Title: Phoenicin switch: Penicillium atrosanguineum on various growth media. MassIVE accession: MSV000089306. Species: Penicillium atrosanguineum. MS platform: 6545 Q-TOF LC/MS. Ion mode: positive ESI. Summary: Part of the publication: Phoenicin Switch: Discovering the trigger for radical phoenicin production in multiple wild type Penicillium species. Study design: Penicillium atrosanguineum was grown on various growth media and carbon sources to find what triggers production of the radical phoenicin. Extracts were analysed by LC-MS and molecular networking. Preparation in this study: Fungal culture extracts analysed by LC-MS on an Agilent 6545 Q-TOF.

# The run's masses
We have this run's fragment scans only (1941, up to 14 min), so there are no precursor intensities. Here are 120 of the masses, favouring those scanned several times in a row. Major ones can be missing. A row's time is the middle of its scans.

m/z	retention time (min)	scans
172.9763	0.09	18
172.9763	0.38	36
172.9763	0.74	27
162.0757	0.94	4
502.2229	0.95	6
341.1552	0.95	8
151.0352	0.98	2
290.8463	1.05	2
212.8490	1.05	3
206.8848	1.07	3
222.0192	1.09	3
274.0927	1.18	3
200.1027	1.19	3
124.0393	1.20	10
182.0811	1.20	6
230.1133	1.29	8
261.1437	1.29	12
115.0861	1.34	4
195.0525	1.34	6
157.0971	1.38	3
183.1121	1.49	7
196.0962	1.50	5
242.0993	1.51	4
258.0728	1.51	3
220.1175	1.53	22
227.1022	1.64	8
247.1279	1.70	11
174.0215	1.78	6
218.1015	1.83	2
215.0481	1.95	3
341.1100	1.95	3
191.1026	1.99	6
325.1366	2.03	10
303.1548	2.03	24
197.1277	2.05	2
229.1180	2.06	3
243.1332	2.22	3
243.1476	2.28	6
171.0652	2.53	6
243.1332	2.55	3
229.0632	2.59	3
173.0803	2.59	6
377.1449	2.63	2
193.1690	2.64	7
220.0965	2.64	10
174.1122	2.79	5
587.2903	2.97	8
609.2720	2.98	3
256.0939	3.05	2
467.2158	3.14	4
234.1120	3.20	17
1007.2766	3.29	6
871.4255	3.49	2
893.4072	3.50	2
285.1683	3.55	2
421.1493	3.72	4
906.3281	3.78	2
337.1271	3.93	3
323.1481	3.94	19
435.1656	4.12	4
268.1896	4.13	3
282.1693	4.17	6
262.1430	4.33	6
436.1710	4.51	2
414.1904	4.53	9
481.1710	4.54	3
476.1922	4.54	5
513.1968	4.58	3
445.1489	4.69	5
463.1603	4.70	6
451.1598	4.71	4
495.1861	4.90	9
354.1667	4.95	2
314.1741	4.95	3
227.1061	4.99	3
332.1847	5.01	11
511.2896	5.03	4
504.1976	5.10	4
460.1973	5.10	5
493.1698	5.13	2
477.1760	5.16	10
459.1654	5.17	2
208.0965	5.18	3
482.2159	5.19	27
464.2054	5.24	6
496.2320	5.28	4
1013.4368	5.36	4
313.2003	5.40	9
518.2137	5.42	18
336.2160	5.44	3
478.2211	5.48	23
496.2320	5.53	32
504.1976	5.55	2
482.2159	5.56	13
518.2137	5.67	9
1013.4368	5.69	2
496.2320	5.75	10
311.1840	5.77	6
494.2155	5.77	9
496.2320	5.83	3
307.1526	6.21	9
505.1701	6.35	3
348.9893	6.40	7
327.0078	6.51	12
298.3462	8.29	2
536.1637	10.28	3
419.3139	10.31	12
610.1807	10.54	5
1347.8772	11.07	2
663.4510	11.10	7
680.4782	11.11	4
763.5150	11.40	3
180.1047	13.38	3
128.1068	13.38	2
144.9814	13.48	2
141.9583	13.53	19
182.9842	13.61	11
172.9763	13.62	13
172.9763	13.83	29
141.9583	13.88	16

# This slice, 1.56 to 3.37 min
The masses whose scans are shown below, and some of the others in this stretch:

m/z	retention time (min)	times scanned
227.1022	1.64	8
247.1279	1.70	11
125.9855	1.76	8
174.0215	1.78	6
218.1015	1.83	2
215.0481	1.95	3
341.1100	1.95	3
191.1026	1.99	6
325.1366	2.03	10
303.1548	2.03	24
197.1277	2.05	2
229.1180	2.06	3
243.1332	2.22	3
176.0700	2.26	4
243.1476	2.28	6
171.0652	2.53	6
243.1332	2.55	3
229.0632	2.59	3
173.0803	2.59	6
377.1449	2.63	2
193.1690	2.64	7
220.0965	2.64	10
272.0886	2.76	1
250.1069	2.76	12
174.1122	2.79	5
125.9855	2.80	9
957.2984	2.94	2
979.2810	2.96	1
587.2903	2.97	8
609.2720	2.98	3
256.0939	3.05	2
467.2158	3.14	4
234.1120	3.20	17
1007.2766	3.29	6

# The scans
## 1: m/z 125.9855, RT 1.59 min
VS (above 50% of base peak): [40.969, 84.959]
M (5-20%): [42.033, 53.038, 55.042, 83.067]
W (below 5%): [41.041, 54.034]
Likely inorganic or metal-containing ion.

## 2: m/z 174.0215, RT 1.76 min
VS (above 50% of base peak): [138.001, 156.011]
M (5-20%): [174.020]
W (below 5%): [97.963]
Likely formula C6H7NO3S ([M+H]+, ion C6H8NO3S+).
Peak assignments:
- 174.020: C6H8NO3S+ precursor
- 156.011: C6H6NO2S+ (H2O lost)
- 138.001: C6H4NOS+ (2 H2O lost)
Candidates for C6H7NO3S [M+H]+, with the chance of each:
- O=C(O)c1ncsc1CCO (in silico) 17%
- O=C(O)Cc1scnc1CO (in silico) 3%
- none of these 80%

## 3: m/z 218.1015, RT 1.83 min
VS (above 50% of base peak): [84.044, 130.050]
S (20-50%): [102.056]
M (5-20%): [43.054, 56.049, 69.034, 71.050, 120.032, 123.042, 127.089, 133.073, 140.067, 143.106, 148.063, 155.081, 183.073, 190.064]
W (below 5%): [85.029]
Likely formula C9H15NO5 ([M+H]+, ion C9H16NO5+).
Peak assignments:
- 143.106: C8H15O2+ (CHNO3 lost)
- 130.050: C5H8NO3+ (C4H8O2 lost)
- 102.056: C4H8NO2+
- 85.029: C4H5O2+
- 84.044: C4H6NO+
- 71.050: C4H7O+
- 69.034: C4H5O+
- 56.049: C3H6N+
- 43.054: C3H7+
Candidates for C9H15NO5 [M+H]+, with the chance of each:
- 2-(butanoylamino)pentanedioic acid, CCCC(=O)NC(CCC(=O)O)C(=O)O 42%
- none of these 58%

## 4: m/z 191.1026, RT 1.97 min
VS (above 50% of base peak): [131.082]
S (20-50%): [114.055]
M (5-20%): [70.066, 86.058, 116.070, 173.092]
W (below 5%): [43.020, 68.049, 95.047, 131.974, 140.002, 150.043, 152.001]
Likely formula C7H14N2O4 ([M+H]+, ion C7H15N2O4+).
Peak assignments:
- 173.092: C7H13N2O3+ (H2O lost)
- 131.082: C5H11N2O2+ (C2H4O2 lost)
- 116.070: C5H10NO2+ (C2H5NO2 lost)
- 114.055: C5H8NO2+ (C2H7NO2 lost)
- 70.066: C4H8N+
- 68.049: C4H6N+
Candidates for C7H14N2O4 [M+H]+, with the chance of each:
- CC(=O)N(O)CCCC(N)C(=O)O 46%
- none of these 54%

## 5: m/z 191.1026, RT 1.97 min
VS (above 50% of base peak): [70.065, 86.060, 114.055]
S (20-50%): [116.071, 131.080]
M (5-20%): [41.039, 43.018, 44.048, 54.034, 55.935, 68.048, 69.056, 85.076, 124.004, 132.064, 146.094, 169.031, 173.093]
Likely formula C7H14N2O4 ([M+H]+, ion C7H15N2O4+).
Peak assignments:
- 173.093: C7H13N2O3+ (H2O lost)
- 132.064: C5H10NO3+ (C2H5NO lost)
- 116.071: C5H10NO2+ (C2H5NO2 lost)
- 114.055: C5H8NO2+ (C2H7NO2 lost)
- 86.060: C4H8NO+
- 85.076: C4H9N2+
- 70.065: C4H8N+
- 68.048: C4H6N+
- 54.034: C3H4N+
- 44.048: C2H6N+
- 43.018: C2H3O+
- 41.039: C3H5+
Candidates for C7H14N2O4 [M+H]+, with the chance of each:
- CC(=O)N(O)CCCC(N)C(=O)O 49%
- none of these 51%

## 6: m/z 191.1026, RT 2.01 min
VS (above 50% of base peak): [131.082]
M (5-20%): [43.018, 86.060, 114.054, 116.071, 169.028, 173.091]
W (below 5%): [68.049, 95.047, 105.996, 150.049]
Composition C7H15N2O4+; not identified further. Class: Carboxylic acids and derivatives.
Peak assignments:
- 173.091: C7H13N2O3+ (H2O lost)
- 131.082: C5H11N2O2+ (C2H4O2 lost)
- 116.071: C5H10NO2+ (C2H5NO2 lost)
- 114.054: C5H8NO2+ (C2H7NO2 lost)
- 86.060: C4H8NO+
- 43.018: C2H3O+

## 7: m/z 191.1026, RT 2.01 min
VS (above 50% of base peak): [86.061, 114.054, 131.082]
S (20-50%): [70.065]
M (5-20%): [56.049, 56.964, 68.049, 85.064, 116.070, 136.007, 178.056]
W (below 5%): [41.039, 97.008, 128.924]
Likely formula C7H14N2O4 ([M+H]+, ion C7H15N2O4+).
Peak assignments:
- 131.082: C5H11N2O2+ (C2H4O2 lost)
- 116.070: C5H10NO2+ (C2H5NO2 lost)
- 114.054: C5H8NO2+ (C2H7NO2 lost)
- 86.061: C4H8NO+
- 85.064: C5H9O+
- 70.065: C4H8N+
- 68.049: C4H6N+
- 56.049: C3H6N+
- 41.039: C3H5+
Candidates for C7H14N2O4 [M+H]+, with the chance of each:
- CC(=O)N(O)CCCC(N)C(=O)O 49%
- none of these 51%

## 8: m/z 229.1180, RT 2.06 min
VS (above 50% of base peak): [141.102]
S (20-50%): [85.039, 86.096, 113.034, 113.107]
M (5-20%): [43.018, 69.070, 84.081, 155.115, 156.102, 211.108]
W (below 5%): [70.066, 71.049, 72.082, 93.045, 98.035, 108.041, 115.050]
Likely formula C10H16N2O4 ([M+H]+, ion C10H17N2O4+). Class: Carboxylic acids and derivatives.
Peak assignments:
- 211.108: C10H15N2O3+ (H2O lost)
- 156.102: C8H14NO2+ (C2H3NO2 lost)
- 141.102: C7H13N2O+ (C3H4O3 lost)
- 113.107: C6H13N2+
- 113.034: C4H5N2O2+
- 93.045: C5H5N2+
- 86.096: C5H12N+
- 85.039: C3H5N2O+
- 84.081: C5H10N+
- 71.049: C4H7O+
- 70.066: C4H8N+
- 69.070: C5H9+
- 43.018: C2H3O+
Candidates for C10H16N2O4 [M+H]+, with the chance of each:
- 2-(5-butan-2-yl-3,6-dioxopiperazin-2-yl)acetic acid, CCC(C)C1NC(=O)C(CC(=O)O)NC1=O (in silico) 10%
- CC(C)CC1NC(=O)C(CC(=O)O)NC1=O 9%
- none of these 81%

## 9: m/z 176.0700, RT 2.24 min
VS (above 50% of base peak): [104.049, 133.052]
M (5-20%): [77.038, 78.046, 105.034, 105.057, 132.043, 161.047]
Likely formula C10H9NO2 ([M+H]+, ion C10H10NO2+).
Peak assignments:
- 133.052: C8H7NO+•
- 132.043: C8H6NO+ (C2H4O lost)
- 105.057: C7H7N+•
- 105.034: C7H5O+ (C3H5NO lost)
- 104.049: C7H6N+ (C3H4O2 lost)
- 78.046: C6H6+•
- 77.038: C6H5+ (C4H5NO2 lost)

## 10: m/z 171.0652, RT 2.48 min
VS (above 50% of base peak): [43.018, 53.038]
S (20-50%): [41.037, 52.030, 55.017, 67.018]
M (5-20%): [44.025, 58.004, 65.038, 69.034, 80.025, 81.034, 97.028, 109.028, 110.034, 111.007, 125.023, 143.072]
Likely formula C8H10O4 ([M+H]+, ion C8H11O4+).
Peak assignments:
- 125.023: C6H5O3+ (C2H6O lost)
- 111.007: C5H3O3+ (C3H8O lost)
- 109.028: C6H5O2+ (C2H6O2 lost)
- 97.028: C5H5O2+ (C3H6O2 lost)
- 81.034: C5H5O+ (C3H6O3 lost)
- 80.025: C5H4O+•
- 69.034: C4H5O+
- 67.018: C4H3O+
- 65.038: C5H5+
- 55.017: C3H3O+
- 53.038: C4H5+
- 43.018: C2H3O+
Candidates for C8H10O4 [M+H]+, with the chance of each:
- 2,3-dimethoxy-6-methylpyran-4-one, COc1oc(C)cc(=O)c1OC 23%
- COc1c(CO)oc(C)cc1=O (in silico) 4%
- none of these 73%

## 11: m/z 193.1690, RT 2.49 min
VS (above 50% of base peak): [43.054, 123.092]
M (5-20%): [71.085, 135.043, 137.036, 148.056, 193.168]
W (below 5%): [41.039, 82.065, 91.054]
Composition C12H21N2+; not identified further.
Peak assignments:
- 193.168: C12H21N2+ precursor
- 123.092: C7H11N2+ (C5H10 lost)
- 91.054: C7H7+
- 71.085: C5H11+
- 43.054: C3H7+

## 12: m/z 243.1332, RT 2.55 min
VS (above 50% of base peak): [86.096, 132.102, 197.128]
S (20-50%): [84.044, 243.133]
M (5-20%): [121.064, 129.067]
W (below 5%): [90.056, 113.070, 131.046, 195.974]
Likely formula C11H18N2O4 ([M+H]+, ion C11H19N2O4+). Class: Carboxylic acids and derivatives.
Peak assignments:
- 243.133: C11H19N2O4+ precursor
- 197.128: C10H17N2O2+ (CH2O2 lost)
- 132.102: C6H14NO2+
- 129.067: C5H9N2O2+
- 121.064: C8H9O+
- 86.096: C5H12N+
- 84.044: C4H6NO+
Candidates for C11H18N2O4 [M+H]+, with the chance of each:
- 3-(5-butan-2-yl-3,6-dioxopiperazin-2-yl)propanoic acid, CCC(C)C1NC(=O)C(CCC(=O)O)NC1=O 7%
- PyroglutamylIsoleucine, CCC(C)C(NC(=O)C1CCC(=O)N1)C(=O)O 6%
- Pyroglutamylleucine, CC(C)CC(NC(=O)C1CCC(=O)N1)C(=O)O 5%
- none of these 82%

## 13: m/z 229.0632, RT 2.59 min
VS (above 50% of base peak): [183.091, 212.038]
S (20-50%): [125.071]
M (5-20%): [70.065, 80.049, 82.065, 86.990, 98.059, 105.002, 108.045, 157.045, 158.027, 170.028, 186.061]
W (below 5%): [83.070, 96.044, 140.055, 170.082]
Composition C9H13N2O3S+; not identified further. Class: Carboxylic acids and derivatives.
Peak assignments:
- 212.038: C9H10NO3S+ (NH3 lost)
- 170.082: C8H12NO3+ (CHNS lost)
- 170.028: C7H8NO2S+ (C2H5NO lost)
- 158.027: C6H8NO2S+ (C3H5NO lost)
- 125.071: C6H9N2O+
- 108.045: C6H6NO+
- 98.059: C5H8NO+
- 96.044: C5H6NO+
- 86.990: C3H3OS+
- 82.065: C5H8N+
- 80.049: C5H6N+
- 70.065: C4H8N+

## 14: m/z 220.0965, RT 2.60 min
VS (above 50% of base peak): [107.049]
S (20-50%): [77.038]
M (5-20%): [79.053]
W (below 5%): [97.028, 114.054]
Best ion formula, uncertain: C12H14NO3+.
Peak assignments:
- 107.049: C7H7O+
- 79.053: C6H7+
- 77.038: C6H5+

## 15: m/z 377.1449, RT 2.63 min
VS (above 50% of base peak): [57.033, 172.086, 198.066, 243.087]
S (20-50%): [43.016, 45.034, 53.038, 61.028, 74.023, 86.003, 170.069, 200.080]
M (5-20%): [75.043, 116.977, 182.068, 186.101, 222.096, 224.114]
Formula C17H20N4O6, ion [M+H]+. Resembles Riboflavin (Cc1cc2nc3c(O)nc(=O)nc-3n(CC(O)C(O)C(O)CO)c2cc1C) but not peak for peak; possibly an isomer. Class: Organoheterocyclic compounds / Pteridines and derivatives.
Peak assignments:
- 200.080: C8H12N2O4+•
- 198.066: C11H8N3O+
- 172.086: C10H10N3+
- 170.069: C7H10N2O3+•
- 75.043: C3H7O2+
- 61.028: C2H5O2+
- 57.033: C3H5O+
- 53.038: C4H5+
- 45.034: C2H5O+

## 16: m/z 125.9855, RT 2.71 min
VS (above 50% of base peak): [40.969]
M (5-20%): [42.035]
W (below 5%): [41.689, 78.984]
Likely inorganic or metal-containing ion. A better scan would help confirm this.

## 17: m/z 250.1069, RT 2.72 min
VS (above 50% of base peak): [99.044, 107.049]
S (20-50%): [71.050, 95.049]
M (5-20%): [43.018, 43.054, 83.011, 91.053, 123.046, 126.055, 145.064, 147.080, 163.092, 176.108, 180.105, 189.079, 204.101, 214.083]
Best ion formula, uncertain: C13H16NO4+.
Peak assignments:
- 204.101: C12H14NO2+ (CH2O2 lost)
- 176.108: C11H14NO+ (C2H2O3 lost)
- 147.080: C10H11O+
- 145.064: C10H9O+
- 126.055: C6H8NO2+
- 107.049: C7H7O+
- 99.044: C5H7O2+
- 95.049: C6H7O+
- 91.053: C7H7+
- 71.050: C4H7O+
- 43.054: C3H7+
- 43.018: C2H3O+

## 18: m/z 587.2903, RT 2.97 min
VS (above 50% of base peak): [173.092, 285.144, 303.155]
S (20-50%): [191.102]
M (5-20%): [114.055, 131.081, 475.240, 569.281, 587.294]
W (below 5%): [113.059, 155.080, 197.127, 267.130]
Likely formula C26H42N4O11 ([M+H]+, ion C26H43N4O11+).
Peak assignments:
- 587.294: C26H43N4O11+ precursor
- 569.281: C26H41N4O10+ (H2O lost)
- 475.240: C20H35N4O9+
- 303.155: C13H23N2O6+
- 285.144: C13H21N2O5+
- 191.102: C7H15N2O4+
- 173.092: C7H13N2O3+
- 131.081: C5H11N2O2+
- 114.055: C5H8NO2+
Candidates for C26H42N4O11 [M+H]+, with the chance of each:
- CC(=O)NC(CCCN(O)C(=O)C=C(C)CCOC(=O)C(CCCN(O)C(=O)C=C(C)CCO)NC(C)=O)C(=O)O (in silico) 22%
- none of these 78%

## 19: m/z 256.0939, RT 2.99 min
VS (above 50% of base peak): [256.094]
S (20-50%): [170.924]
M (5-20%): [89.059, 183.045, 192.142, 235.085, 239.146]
Composition C13H15NNaO3+; not identified further. This ion alone may not settle the call.

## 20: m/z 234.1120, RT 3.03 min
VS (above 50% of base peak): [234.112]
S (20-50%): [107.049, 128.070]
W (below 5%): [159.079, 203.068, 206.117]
Composition C13H16NO3+; not identified further.
Peak assignments:
- 234.112: C13H16NO3+ precursor
- 206.117: C12H16NO2+ (CO lost)
- 128.070: C6H10NO2+
- 107.049: C7H7O+

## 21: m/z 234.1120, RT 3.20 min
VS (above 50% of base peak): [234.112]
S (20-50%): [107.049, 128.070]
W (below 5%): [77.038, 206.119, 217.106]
Best ion formula, uncertain: C13H16NO3+.
Peak assignments:
- 234.112: C13H16NO3+ precursor
- 128.070: C6H10NO2+
- 107.049: C7H7O+

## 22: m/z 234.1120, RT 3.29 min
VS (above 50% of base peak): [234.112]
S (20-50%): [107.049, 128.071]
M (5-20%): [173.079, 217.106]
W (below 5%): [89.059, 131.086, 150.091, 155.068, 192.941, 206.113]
Best ion formula, uncertain: C13H16NO3+.
Peak assignments:
- 234.112: C13H16NO3+ precursor
- 150.091: C9H12NO+ (C4H4O2 lost)
- 128.071: C6H10NO2+
- 107.049: C7H7O+

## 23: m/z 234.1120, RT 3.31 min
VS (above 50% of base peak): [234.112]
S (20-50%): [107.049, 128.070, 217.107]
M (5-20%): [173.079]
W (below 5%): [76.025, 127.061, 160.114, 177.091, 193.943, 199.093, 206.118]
Best ion formula, uncertain: C13H16NO3+.
Peak assignments:
- 234.112: C13H16NO3+ precursor
- 206.118: C12H16NO2+ (CO lost)
- 177.091: C11H13O2+ (C2H3NO lost)
- 128.070: C6H10NO2+
- 107.049: C7H7O+

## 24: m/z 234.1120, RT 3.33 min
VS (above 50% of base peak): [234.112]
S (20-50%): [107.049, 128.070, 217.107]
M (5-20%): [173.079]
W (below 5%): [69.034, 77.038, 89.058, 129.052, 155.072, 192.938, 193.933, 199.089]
Composition C13H16NO3+; not identified further. A better scan would help confirm this.
Peak assignments:
- 234.112: C13H16NO3+ precursor
- 128.070: C6H10NO2+
- 107.049: C7H7O+
- 77.038: C6H5+

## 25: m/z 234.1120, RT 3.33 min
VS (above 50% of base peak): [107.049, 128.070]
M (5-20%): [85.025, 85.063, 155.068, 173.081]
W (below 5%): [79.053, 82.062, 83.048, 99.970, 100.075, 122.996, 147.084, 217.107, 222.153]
Best ion formula, uncertain: C13H16NO3+.
Peak assignments:
- 128.070: C6H10NO2+
- 107.049: C7H7O+
- 100.075: C5H10NO+
- 79.053: C6H7+

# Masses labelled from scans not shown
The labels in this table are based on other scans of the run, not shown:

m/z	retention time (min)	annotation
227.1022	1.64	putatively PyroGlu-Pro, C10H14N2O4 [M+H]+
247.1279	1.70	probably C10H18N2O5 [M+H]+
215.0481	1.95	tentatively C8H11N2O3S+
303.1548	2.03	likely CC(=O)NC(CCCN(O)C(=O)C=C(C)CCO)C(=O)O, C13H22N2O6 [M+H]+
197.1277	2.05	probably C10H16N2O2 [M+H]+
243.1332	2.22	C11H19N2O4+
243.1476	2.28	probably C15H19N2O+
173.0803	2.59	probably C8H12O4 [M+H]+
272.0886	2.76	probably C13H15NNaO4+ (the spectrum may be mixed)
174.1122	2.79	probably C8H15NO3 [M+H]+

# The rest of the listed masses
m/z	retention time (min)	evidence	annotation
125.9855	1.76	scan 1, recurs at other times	probably an inorganic or metal-containing ion (perhaps background, or a peak's tail)
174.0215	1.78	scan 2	probably C6H7NO3S [M+H]+
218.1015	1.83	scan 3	probably C9H15NO5 [M+H]+
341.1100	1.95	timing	probably [M+K]+ of the molecule that gives 303.1548 (likely CC(=O)NC(CCCN(O)C(=O)C=C(C)CCO)C(=O)O)
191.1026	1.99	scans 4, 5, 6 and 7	probably C7H14N2O4 [M+H]+
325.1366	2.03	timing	probably [M+Na]+ of the molecule that gives 303.1548 (likely CC(=O)NC(CCCN(O)C(=O)C=C(C)CCO)C(=O)O)
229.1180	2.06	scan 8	probably C10H16N2O4 [M+H]+
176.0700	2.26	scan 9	probably C10H9NO2 [M+H]+
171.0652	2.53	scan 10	probably C8H10O4 [M+H]+
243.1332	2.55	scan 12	probably C11H18N2O4 [M+H]+
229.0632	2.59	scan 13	C9H13N2O3S+
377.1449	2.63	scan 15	tentatively Riboflavin or an isomer, C17H20N4O6 [M+H]+
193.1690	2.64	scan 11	C12H21N2+
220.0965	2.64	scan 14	tentatively C12H14NO3+
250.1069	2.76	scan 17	tentatively C13H16NO4+
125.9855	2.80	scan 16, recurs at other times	probably an inorganic or metal-containing ion (perhaps background, or a peak's tail)
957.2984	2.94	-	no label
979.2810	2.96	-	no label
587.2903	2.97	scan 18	probably C26H42N4O11 [M+H]+
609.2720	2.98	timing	probably [M+Na]+ of the molecule that gives 587.2903 (C26H42N4O11)
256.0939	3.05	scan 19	probably C13H15NNaO3+
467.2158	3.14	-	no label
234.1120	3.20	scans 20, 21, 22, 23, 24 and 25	C13H16NO3+
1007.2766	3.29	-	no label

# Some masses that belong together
- At 2.03 min, 3 masses probably come from one molecule, likely CC(=O)NC(CCCN(O)C(=O)C=C(C)CCO)C(=O)O (C13H22N2O6): 303.1548 [M+H]+, 325.1366 [M+Na]+ and 341.1100 [M+K]+.
- At 2.97 min, 2 masses probably come from one molecule, C26H42N4O11: 587.2903 [M+H]+ and 609.2720 [M+Na]+.